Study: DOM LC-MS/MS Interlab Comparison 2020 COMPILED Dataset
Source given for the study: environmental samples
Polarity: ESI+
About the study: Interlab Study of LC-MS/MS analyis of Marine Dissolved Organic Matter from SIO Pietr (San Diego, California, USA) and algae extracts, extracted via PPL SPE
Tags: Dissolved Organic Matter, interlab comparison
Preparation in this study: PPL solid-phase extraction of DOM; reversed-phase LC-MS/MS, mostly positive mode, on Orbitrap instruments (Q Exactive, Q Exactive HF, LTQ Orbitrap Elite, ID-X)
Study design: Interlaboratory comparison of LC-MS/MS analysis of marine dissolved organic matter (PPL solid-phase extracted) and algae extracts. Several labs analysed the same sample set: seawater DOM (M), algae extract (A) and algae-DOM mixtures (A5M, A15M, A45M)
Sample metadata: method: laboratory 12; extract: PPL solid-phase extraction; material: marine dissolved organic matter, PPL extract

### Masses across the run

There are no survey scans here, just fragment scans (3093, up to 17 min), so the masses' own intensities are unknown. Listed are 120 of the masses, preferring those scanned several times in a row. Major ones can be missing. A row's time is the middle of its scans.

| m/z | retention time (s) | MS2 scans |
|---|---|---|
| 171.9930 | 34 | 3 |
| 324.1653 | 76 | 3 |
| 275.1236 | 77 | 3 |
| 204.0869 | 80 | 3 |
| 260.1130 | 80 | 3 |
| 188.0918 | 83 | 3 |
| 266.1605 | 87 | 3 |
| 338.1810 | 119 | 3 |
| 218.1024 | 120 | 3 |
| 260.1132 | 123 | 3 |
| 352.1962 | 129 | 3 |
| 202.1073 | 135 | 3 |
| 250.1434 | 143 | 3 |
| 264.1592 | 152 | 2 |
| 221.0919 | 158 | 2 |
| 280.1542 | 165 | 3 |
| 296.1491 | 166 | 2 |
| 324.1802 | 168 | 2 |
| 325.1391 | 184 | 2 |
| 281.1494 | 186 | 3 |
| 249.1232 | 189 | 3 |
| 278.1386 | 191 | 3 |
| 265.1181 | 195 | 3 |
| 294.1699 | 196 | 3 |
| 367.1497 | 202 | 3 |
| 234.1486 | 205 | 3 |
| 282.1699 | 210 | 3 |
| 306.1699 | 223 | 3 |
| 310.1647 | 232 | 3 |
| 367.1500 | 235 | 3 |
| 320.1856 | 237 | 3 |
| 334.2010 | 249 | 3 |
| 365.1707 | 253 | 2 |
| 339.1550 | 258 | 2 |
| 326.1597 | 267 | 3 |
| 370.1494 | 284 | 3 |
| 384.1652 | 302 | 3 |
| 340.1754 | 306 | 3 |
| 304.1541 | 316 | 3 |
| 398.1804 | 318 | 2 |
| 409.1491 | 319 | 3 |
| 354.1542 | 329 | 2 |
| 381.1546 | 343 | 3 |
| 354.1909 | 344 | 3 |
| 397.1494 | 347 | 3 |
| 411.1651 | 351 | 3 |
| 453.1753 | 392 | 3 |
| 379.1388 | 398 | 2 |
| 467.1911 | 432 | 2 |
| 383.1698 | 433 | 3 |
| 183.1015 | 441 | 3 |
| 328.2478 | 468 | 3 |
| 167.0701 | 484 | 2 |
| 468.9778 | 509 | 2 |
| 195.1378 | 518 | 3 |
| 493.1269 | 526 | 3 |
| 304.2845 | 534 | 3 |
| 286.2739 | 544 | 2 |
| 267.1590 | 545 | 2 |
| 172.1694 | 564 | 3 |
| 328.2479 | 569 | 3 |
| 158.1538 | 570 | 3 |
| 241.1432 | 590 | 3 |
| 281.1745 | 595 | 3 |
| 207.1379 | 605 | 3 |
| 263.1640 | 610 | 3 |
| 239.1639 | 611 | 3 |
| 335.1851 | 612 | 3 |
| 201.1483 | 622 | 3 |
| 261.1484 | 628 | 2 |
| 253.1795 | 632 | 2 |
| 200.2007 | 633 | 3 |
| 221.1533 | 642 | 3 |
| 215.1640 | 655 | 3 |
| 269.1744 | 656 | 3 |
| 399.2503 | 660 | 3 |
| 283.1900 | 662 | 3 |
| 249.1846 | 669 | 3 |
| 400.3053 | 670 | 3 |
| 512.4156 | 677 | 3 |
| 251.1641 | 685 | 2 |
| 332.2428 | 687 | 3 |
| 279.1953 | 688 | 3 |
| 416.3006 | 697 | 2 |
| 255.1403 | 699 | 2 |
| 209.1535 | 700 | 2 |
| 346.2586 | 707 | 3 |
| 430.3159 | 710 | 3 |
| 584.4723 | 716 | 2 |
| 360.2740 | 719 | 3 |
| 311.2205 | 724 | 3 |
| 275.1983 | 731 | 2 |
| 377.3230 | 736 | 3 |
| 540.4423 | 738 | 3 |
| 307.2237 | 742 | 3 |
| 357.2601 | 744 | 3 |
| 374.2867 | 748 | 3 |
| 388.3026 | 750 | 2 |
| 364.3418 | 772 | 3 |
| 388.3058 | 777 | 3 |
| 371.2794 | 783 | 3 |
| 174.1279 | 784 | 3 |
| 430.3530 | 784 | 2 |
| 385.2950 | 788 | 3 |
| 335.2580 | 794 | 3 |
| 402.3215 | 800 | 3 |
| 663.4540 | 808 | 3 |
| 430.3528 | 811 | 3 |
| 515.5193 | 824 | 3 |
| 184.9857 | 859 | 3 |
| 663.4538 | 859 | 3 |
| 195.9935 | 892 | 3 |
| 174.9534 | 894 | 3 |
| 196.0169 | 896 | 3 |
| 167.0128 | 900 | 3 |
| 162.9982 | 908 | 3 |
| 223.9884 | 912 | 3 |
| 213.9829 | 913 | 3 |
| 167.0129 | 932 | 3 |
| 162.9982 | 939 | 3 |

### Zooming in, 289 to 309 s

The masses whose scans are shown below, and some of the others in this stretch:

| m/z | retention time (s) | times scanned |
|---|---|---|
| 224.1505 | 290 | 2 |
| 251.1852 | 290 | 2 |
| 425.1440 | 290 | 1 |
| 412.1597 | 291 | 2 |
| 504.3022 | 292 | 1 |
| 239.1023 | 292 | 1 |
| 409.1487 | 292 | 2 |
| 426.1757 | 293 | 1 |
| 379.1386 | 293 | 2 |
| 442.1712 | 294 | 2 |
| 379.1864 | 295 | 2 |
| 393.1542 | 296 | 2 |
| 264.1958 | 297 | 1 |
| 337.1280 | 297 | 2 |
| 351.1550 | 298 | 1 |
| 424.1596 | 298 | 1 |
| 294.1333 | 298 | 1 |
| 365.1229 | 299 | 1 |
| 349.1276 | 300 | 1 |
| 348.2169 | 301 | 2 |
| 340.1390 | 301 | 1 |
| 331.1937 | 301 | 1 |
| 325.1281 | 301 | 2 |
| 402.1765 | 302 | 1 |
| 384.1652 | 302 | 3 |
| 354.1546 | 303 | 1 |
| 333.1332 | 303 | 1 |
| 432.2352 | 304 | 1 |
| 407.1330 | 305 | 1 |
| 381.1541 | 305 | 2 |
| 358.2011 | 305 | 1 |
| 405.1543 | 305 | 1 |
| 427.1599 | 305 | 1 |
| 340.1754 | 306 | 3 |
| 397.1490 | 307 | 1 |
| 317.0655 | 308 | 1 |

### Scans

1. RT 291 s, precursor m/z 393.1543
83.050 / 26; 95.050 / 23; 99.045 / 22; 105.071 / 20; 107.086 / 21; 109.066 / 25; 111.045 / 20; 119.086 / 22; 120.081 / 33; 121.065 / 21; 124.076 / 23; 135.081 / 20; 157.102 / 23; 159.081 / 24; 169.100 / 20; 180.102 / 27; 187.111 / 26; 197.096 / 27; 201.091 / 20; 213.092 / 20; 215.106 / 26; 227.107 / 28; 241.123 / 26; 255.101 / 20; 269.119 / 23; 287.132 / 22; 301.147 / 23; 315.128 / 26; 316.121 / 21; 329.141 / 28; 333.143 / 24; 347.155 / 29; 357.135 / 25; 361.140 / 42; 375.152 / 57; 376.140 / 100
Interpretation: Mass differences fit 2 H2O to 357.135, C6H12O6 to 213.092. Low-mass fragments fit 157.102 C12H13+, 124.076 C7H10NO+, 121.065 C8H9O+, 120.081 C8H10N+, 119.086 C9H11+, 111.045 C6H7O2+, 109.066 C7H9O+, 107.086 C8H11+, 105.071 C8H9+, 99.045 C5H7O2+, 95.050 C6H7O+, 83.050 C5H7O+. Commonly read as 120.081 (phenylalanine immonium), though other structures fit.

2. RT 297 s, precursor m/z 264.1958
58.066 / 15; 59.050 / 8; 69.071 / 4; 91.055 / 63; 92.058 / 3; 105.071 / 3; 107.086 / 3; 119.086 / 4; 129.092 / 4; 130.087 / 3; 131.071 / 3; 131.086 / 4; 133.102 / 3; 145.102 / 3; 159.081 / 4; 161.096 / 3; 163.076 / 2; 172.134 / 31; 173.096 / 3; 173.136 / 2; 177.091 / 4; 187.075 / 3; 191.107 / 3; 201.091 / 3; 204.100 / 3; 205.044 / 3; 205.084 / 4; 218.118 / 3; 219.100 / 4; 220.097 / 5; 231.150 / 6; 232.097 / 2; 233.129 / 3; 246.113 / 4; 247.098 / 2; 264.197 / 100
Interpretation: Ion C16H26NO2+, likely [M]+ of C16H26NO2; structure open. Class: Benzene and substituted derivatives.
Peak formulas, by exact mass:
58.066: C3H8N+
59.050: C3H7O+
69.071: C5H9+
91.055: C7H7+
105.071: C8H9+
107.086: C8H11+
119.086: C9H11+
129.092: C7H13O2+
130.087: C6H12NO2+
131.086: C10H11+
161.096: C11H13O+
172.134: C9H18NO2+ (C7H8 lost)
177.091: C11H13O2+ (C5H13N lost)
191.107: C12H15O2+ (C4H11N lost)
264.197: C16H26NO2+ precursor

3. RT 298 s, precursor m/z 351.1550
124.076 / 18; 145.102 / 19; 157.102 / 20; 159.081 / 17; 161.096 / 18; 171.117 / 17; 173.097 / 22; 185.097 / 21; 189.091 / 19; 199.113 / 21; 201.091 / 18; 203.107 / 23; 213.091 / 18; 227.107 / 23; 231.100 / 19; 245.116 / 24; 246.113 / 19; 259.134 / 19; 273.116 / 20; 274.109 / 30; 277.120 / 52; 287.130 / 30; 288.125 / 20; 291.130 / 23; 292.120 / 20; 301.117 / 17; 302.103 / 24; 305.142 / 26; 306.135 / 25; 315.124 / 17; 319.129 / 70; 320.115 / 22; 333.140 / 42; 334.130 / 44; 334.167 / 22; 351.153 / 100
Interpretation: Candidate ion formulas, none certain: C17H23N2O6+, score 0.79. Assuming C17H23N2O6+: fragment formulas: 334.130 C17H20NO6+, 320.115 C16H18NO6+, 319.129 C16H19N2O5+, 306.135 C16H20NO5+, 302.103 C16H16NO5+, 292.120 C15H18NO5+, 288.125 C16H18NO4+, 277.120 C14H17N2O4+, 274.109 C15H16NO4+, 259.134 C16H19O3+, 227.107 C15H15O2+, 213.091 C14H13O2+, 201.091 C13H13O2+, 199.113 C14H15O+, 185.097 C13H13O+, 173.097 C12H13O+, 171.117 C13H15+, 161.096 C11H13O+, 159.081 C11H11O+, 157.102 C12H13+, 124.076 C7H10NO+. Mass differences fit NH3 to 334.130, CH5N to 320.115, CH3NO to 306.135.

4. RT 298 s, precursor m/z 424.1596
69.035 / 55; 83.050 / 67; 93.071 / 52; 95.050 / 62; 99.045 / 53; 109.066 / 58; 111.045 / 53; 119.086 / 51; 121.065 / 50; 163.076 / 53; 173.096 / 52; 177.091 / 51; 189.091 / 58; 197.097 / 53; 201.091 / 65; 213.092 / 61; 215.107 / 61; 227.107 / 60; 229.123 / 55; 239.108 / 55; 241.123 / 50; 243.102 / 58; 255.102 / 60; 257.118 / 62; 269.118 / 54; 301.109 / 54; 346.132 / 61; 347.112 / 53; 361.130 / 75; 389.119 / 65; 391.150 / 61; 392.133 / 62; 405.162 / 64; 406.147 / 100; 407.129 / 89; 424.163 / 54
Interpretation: Composition C20H26NO9+; not identified further. Another ion of the same compound would help confirm this.
Peak formulas, by exact mass:
69.035: C4H5O+
83.050: C5H7O+
93.071: C7H9+
95.050: C6H7O+
99.045: C5H7O2+
109.066: C7H9O+
111.045: C6H7O2+
119.086: C9H11+
121.065: C8H9O+
163.076: C10H11O2+
173.096: C12H13O+
177.091: C11H13O2+
189.091: C12H13O2+
197.097: C14H13O+
201.091: C13H13O2+
213.092: C14H13O2+
215.107: C14H15O2+
227.107: C15H15O2+
229.123: C15H17O2+
239.108: C16H15O2+
241.123: C16H17O2+
243.102: C15H15O3+
255.102: C16H15O3+
257.118: C16H17O3+
269.118: C17H17O3+
301.109: C17H17O5+
361.130: C19H21O7+ (CH5NO2 lost)
424.163: C20H26NO9+ precursor

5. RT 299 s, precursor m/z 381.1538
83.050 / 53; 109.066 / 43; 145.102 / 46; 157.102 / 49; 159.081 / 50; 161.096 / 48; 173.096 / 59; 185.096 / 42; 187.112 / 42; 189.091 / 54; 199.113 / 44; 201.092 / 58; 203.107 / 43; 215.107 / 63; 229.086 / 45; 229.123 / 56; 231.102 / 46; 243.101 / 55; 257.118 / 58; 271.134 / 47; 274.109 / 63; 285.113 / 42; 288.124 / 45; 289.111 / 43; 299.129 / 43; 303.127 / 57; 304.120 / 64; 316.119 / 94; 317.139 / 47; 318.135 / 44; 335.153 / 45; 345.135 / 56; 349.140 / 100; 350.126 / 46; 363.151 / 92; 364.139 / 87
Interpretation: Ion C19H25O8+, likely [M+H]+ of C19H24O8; structure open.
Peak formulas, by exact mass:
83.050: C5H7O+
109.066: C7H9O+
157.102: C12H13+
159.081: C11H11O+
161.096: C11H13O+
173.096: C12H13O+
185.096: C13H13O+
187.112: C13H15O+
189.091: C12H13O2+
199.113: C14H15O+
201.092: C13H13O2+
203.107: C13H15O2+
215.107: C14H15O2+
229.086: C14H13O3+
229.123: C15H17O2+
257.118: C16H17O3+
271.134: C17H19O3+
285.113: C17H17O4+
299.129: C18H19O4+
317.139: C18H21O5+ (CH2O2 + H2O lost)
345.135: C19H21O6+ (2 H2O lost)

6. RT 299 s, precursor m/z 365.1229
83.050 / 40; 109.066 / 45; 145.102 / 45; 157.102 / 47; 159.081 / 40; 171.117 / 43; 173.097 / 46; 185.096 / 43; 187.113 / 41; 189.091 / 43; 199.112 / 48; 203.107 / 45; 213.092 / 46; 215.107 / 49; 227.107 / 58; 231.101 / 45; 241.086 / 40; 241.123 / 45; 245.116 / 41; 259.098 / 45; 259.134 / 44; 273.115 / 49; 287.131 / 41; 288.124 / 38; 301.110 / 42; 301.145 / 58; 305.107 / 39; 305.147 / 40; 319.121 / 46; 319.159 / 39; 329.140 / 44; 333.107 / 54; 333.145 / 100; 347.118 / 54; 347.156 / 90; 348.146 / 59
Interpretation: Tentative composition C18H21O8+. May be an in-source fragment.

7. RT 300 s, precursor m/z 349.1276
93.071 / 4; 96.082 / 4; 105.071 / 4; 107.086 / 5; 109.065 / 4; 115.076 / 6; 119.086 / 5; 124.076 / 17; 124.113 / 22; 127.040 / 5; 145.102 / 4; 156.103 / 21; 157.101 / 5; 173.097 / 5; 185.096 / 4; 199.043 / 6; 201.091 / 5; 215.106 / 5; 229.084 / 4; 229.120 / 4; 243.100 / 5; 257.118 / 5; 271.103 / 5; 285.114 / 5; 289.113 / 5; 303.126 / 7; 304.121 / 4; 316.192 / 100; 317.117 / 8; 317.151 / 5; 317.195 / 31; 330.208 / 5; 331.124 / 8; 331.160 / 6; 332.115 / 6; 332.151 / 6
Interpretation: Ion C18H21O7+, likely [M+H]+ of C18H20O7; structure open.

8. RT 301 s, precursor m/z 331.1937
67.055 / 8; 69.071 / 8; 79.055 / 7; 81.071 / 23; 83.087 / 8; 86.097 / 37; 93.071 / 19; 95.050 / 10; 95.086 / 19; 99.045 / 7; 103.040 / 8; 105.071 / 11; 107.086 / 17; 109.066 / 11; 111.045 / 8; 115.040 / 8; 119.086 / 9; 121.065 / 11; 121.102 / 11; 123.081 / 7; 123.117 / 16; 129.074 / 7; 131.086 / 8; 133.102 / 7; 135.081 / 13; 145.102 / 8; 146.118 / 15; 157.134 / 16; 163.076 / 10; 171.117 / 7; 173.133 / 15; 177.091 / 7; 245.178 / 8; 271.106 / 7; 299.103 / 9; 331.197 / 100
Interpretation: Low-mass fragments fit 173.133 C13H17+, 171.117 C13H15+, 131.086 C10H11+, 123.117 C9H15+, 121.065 C8H9O+, 119.086 C9H11+, 115.040 C5H7O3+, 111.045 C6H7O2+, 109.066 C7H9O+, 107.086 C8H11+, 105.071 C8H9+, 103.040 C4H7O3+, 99.045 C5H7O2+, 95.086 C7H11+, 95.050 C6H7O+, 93.071 C7H9+, 86.097 C5H12N+, 83.087 C6H11+, 81.071 C6H9+, 79.055 C6H7+. Commonly read as 86.097 (leucine or isoleucine immonium), though other structures fit.

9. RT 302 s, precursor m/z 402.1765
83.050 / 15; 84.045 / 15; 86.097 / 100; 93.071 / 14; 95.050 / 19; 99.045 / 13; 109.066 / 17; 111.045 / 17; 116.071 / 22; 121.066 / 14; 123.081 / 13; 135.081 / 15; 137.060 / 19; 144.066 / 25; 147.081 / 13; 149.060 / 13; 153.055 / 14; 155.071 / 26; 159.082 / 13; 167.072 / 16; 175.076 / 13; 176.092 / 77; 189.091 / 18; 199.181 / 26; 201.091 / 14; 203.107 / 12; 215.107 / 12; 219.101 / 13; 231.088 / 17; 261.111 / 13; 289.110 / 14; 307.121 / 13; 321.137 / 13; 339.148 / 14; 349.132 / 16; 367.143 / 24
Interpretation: Tentative composition C18H28NO9+. Another ion of the same compound would help confirm this.
Peak formulas, by exact mass:
83.050: C5H7O+
84.045: C4H6NO+
86.097: C5H12N+
93.071: C7H9+
95.050: C6H7O+
99.045: C5H7O2+
109.066: C7H9O+
111.045: C6H7O2+
116.071: C5H10NO2+
121.066: C8H9O+
137.060: C8H9O2+
144.066: C6H10NO3+
147.081: C10H11O+
149.060: C9H9O2+
153.055: C8H9O3+
155.071: C8H11O3+
159.082: C11H11O+
167.072: C9H11O3+
175.076: C11H11O2+
176.092: C7H14NO4+
189.091: C12H13O2+
201.091: C13H13O2+
203.107: C13H15O2+
215.107: C14H15O2+
231.088: C10H15O6+

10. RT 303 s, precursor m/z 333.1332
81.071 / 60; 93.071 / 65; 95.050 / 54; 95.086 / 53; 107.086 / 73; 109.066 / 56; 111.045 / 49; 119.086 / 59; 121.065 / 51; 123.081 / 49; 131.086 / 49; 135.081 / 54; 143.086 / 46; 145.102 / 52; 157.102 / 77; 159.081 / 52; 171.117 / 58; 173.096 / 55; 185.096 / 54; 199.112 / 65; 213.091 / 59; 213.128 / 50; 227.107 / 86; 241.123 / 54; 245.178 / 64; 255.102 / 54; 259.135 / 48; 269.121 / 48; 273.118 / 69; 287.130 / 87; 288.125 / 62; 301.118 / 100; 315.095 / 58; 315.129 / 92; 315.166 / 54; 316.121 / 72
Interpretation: Ion C18H21O6+, likely [M+H]+ of C18H20O6; structure open.
Peak formulas, by exact mass:
81.071: C6H9+
93.071: C7H9+
95.050: C6H7O+
95.086: C7H11+
107.086: C8H11+
109.066: C7H9O+
111.045: C6H7O2+
119.086: C9H11+
121.065: C8H9O+
131.086: C10H11+
143.086: C11H11+
157.102: C12H13+
159.081: C11H11O+
171.117: C13H15+
173.096: C12H13O+
185.096: C13H13O+
199.112: C14H15O+
213.128: C15H17O+
227.107: C15H15O2+
241.123: C16H17O2+ (C2H4O4 lost)
255.102: C16H15O3+ (C2H6O3 lost)
259.135: C16H19O3+ (C2H2O3 lost)
287.130: C17H19O4+ (CH2O2 lost)

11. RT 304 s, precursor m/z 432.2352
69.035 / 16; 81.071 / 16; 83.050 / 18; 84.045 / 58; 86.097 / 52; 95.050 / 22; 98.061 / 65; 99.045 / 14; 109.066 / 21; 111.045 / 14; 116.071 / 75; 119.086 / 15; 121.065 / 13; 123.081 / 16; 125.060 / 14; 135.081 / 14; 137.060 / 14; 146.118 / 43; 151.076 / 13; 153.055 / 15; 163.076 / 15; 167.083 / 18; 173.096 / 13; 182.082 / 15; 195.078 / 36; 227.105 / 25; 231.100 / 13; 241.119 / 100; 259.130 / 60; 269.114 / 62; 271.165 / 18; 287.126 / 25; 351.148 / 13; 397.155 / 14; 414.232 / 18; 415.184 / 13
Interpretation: Low-mass fragments fit 167.083 C8H11N2O2+, 153.055 C8H9O3+, 146.118 C7H16NO2+, 125.060 C7H9O2+, 121.065 C8H9O+, 119.086 C9H11+, 116.071 C5H10NO2+, 111.045 C6H7O2+, 109.066 C7H9O+, 99.045 C5H7O2+, 98.061 C5H8NO+, 95.050 C6H7O+, 86.097 C5H12N+, 84.045 C4H6NO+, 83.050 C5H7O+, 81.071 C6H9+. Commonly read as 86.097 (leucine or isoleucine immonium), 84.045 (glutamate or glutamine fragment), though other structures fit.

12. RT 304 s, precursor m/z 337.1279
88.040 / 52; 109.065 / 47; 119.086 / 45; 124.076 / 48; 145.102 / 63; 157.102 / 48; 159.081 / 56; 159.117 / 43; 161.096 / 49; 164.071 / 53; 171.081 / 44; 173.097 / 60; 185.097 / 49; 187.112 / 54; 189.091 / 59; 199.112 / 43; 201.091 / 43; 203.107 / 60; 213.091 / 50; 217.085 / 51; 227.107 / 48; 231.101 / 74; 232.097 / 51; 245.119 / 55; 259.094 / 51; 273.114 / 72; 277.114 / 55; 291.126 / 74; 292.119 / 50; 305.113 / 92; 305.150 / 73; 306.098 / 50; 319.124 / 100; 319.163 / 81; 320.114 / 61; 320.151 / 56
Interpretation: Tentative composition C17H21O7+.

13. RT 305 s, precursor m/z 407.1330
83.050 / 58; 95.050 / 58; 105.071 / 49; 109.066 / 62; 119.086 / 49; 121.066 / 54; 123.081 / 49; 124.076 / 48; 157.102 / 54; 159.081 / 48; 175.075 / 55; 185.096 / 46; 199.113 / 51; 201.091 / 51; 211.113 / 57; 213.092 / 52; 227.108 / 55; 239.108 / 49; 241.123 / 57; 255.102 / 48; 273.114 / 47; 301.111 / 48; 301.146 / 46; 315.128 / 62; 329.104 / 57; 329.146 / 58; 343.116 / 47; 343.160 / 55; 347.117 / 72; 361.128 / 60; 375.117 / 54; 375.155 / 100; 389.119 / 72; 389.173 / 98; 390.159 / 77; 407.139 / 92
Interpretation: Tentative composition C20H23O9+.
Peak formulas, by exact mass:
83.050: C5H7O+
95.050: C6H7O+
105.071: C8H9+
109.066: C7H9O+
119.086: C9H11+
121.066: C8H9O+
157.102: C12H13+
159.081: C11H11O+
175.075: C11H11O2+
185.096: C13H13O+
199.113: C14H15O+
201.091: C13H13O2+
211.113: C15H15O+
213.092: C14H13O2+
227.108: C15H15O2+
239.108: C16H15O2+
241.123: C16H17O2+
255.102: C16H15O3+
273.114: C16H17O4+
301.146: C18H21O4+
329.104: C18H17O6+ (C2H6O3 lost)
407.139: C20H23O9+ precursor

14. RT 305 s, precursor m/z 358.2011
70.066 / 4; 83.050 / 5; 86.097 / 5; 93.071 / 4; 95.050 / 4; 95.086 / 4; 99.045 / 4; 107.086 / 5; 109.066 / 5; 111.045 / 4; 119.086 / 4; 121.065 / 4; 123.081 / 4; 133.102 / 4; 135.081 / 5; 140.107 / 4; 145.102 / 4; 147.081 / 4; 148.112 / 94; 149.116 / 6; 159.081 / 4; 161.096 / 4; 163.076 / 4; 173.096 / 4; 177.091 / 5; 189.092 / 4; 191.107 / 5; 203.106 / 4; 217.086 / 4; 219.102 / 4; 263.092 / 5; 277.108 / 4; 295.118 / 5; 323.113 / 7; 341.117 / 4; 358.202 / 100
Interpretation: Tentative composition C21H28NO4+.
Peak formulas, by exact mass:
70.066: C4H8N+
83.050: C5H7O+
86.097: C5H12N+
93.071: C7H9+
95.050: C6H7O+
95.086: C7H11+
99.045: C5H7O2+
107.086: C8H11+
109.066: C7H9O+
121.065: C8H9O+
147.081: C10H11O+
148.112: C10H14N+
159.081: C11H11O+
161.096: C11H13O+
163.076: C10H11O2+
173.096: C12H13O+
177.091: C11H13O2+
189.092: C12H13O2+
191.107: C12H15O2+
217.086: C13H13O3+
358.202: C21H28NO4+ precursor

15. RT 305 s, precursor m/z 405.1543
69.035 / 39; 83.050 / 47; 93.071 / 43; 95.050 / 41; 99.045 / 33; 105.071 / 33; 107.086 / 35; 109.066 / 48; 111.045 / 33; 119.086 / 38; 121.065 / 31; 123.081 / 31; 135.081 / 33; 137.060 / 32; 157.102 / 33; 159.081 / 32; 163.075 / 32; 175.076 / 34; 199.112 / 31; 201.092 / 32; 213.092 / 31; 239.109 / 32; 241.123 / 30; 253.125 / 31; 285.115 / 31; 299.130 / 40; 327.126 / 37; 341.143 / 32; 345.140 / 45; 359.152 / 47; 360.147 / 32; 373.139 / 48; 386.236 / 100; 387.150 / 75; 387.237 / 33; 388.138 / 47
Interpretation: Ion C21H25O8+, likely [M+H]+ of C21H24O8; structure open.
Peak formulas, by exact mass:
69.035: C4H5O+
83.050: C5H7O+
93.071: C7H9+
95.050: C6H7O+
99.045: C5H7O2+
105.071: C8H9+
107.086: C8H11+
109.066: C7H9O+
111.045: C6H7O2+
119.086: C9H11+
121.065: C8H9O+
137.060: C8H9O2+
157.102: C12H13+
159.081: C11H11O+
163.075: C10H11O2+
175.076: C11H11O2+
199.112: C14H15O+
201.092: C13H13O2+
213.092: C14H13O2+
241.123: C16H17O2+
299.130: C18H19O4+

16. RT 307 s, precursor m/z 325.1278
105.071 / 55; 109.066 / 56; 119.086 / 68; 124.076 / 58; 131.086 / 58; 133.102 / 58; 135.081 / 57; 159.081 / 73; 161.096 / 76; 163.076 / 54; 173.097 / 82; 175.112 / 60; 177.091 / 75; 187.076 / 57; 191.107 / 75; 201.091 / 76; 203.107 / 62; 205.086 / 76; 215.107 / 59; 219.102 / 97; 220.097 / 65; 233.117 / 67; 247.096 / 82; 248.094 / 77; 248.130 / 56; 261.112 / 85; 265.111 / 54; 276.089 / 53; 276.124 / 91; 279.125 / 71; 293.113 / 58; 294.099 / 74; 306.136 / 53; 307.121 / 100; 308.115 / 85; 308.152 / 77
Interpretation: Ion C16H21O7+, likely [M+H]+ of C16H20O7; structure open.
Peak formulas, by exact mass:
105.071: C8H9+
109.066: C7H9O+
119.086: C9H11+
131.086: C10H11+
159.081: C11H11O+
161.096: C11H13O+
163.076: C10H11O2+
173.097: C12H13O+
175.112: C12H15O+
177.091: C11H13O2+
187.076: C12H11O2+
191.107: C12H15O2+
201.091: C13H13O2+
203.107: C13H15O2+
215.107: C14H15O2+
219.102: C13H15O3+
261.112: C15H17O4+ (CH2O2 + H2O lost)

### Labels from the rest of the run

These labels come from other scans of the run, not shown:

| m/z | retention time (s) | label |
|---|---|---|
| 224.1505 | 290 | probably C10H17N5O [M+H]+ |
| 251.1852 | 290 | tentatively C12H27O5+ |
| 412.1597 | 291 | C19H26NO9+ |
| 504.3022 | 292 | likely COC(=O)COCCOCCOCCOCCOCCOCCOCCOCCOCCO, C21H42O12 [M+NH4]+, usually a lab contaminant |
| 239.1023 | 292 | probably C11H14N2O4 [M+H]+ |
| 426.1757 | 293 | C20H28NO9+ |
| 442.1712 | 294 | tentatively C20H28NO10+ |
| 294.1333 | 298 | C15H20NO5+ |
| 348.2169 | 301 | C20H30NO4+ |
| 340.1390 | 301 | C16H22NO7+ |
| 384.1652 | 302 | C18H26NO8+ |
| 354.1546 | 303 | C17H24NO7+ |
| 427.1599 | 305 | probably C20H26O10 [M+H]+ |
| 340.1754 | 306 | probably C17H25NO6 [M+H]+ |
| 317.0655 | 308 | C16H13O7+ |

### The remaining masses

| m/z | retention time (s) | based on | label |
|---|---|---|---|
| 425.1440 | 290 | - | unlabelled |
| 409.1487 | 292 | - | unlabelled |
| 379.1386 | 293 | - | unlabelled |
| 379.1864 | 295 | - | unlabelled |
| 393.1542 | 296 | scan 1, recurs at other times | unlabelled (perhaps background, or a peak's tail) |
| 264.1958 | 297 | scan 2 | probably C16H26NO2 [M]+ |
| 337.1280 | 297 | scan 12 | tentatively C17H21O7+ |
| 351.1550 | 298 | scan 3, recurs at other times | unlabelled (perhaps background, or a peak's tail) |
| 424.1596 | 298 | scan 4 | probably C20H26NO9+ |
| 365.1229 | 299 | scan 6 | tentatively C18H21O8+ |
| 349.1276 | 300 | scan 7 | probably C18H20O7 [M+H]+ |
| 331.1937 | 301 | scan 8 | unlabelled |
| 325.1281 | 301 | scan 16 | probably C16H20O7 [M+H]+ |
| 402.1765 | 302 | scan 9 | tentatively C18H28NO9+ |
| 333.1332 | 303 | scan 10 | probably C18H20O6 [M+H]+ |
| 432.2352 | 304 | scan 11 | unlabelled |
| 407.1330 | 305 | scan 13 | tentatively C20H23O9+ |
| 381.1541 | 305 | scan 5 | probably C19H24O8 [M+H]+ |
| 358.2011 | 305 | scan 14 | tentatively C21H28NO4+ |
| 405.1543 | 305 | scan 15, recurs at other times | probably C21H24O8 [M+H]+ (perhaps background, or a peak's tail) |
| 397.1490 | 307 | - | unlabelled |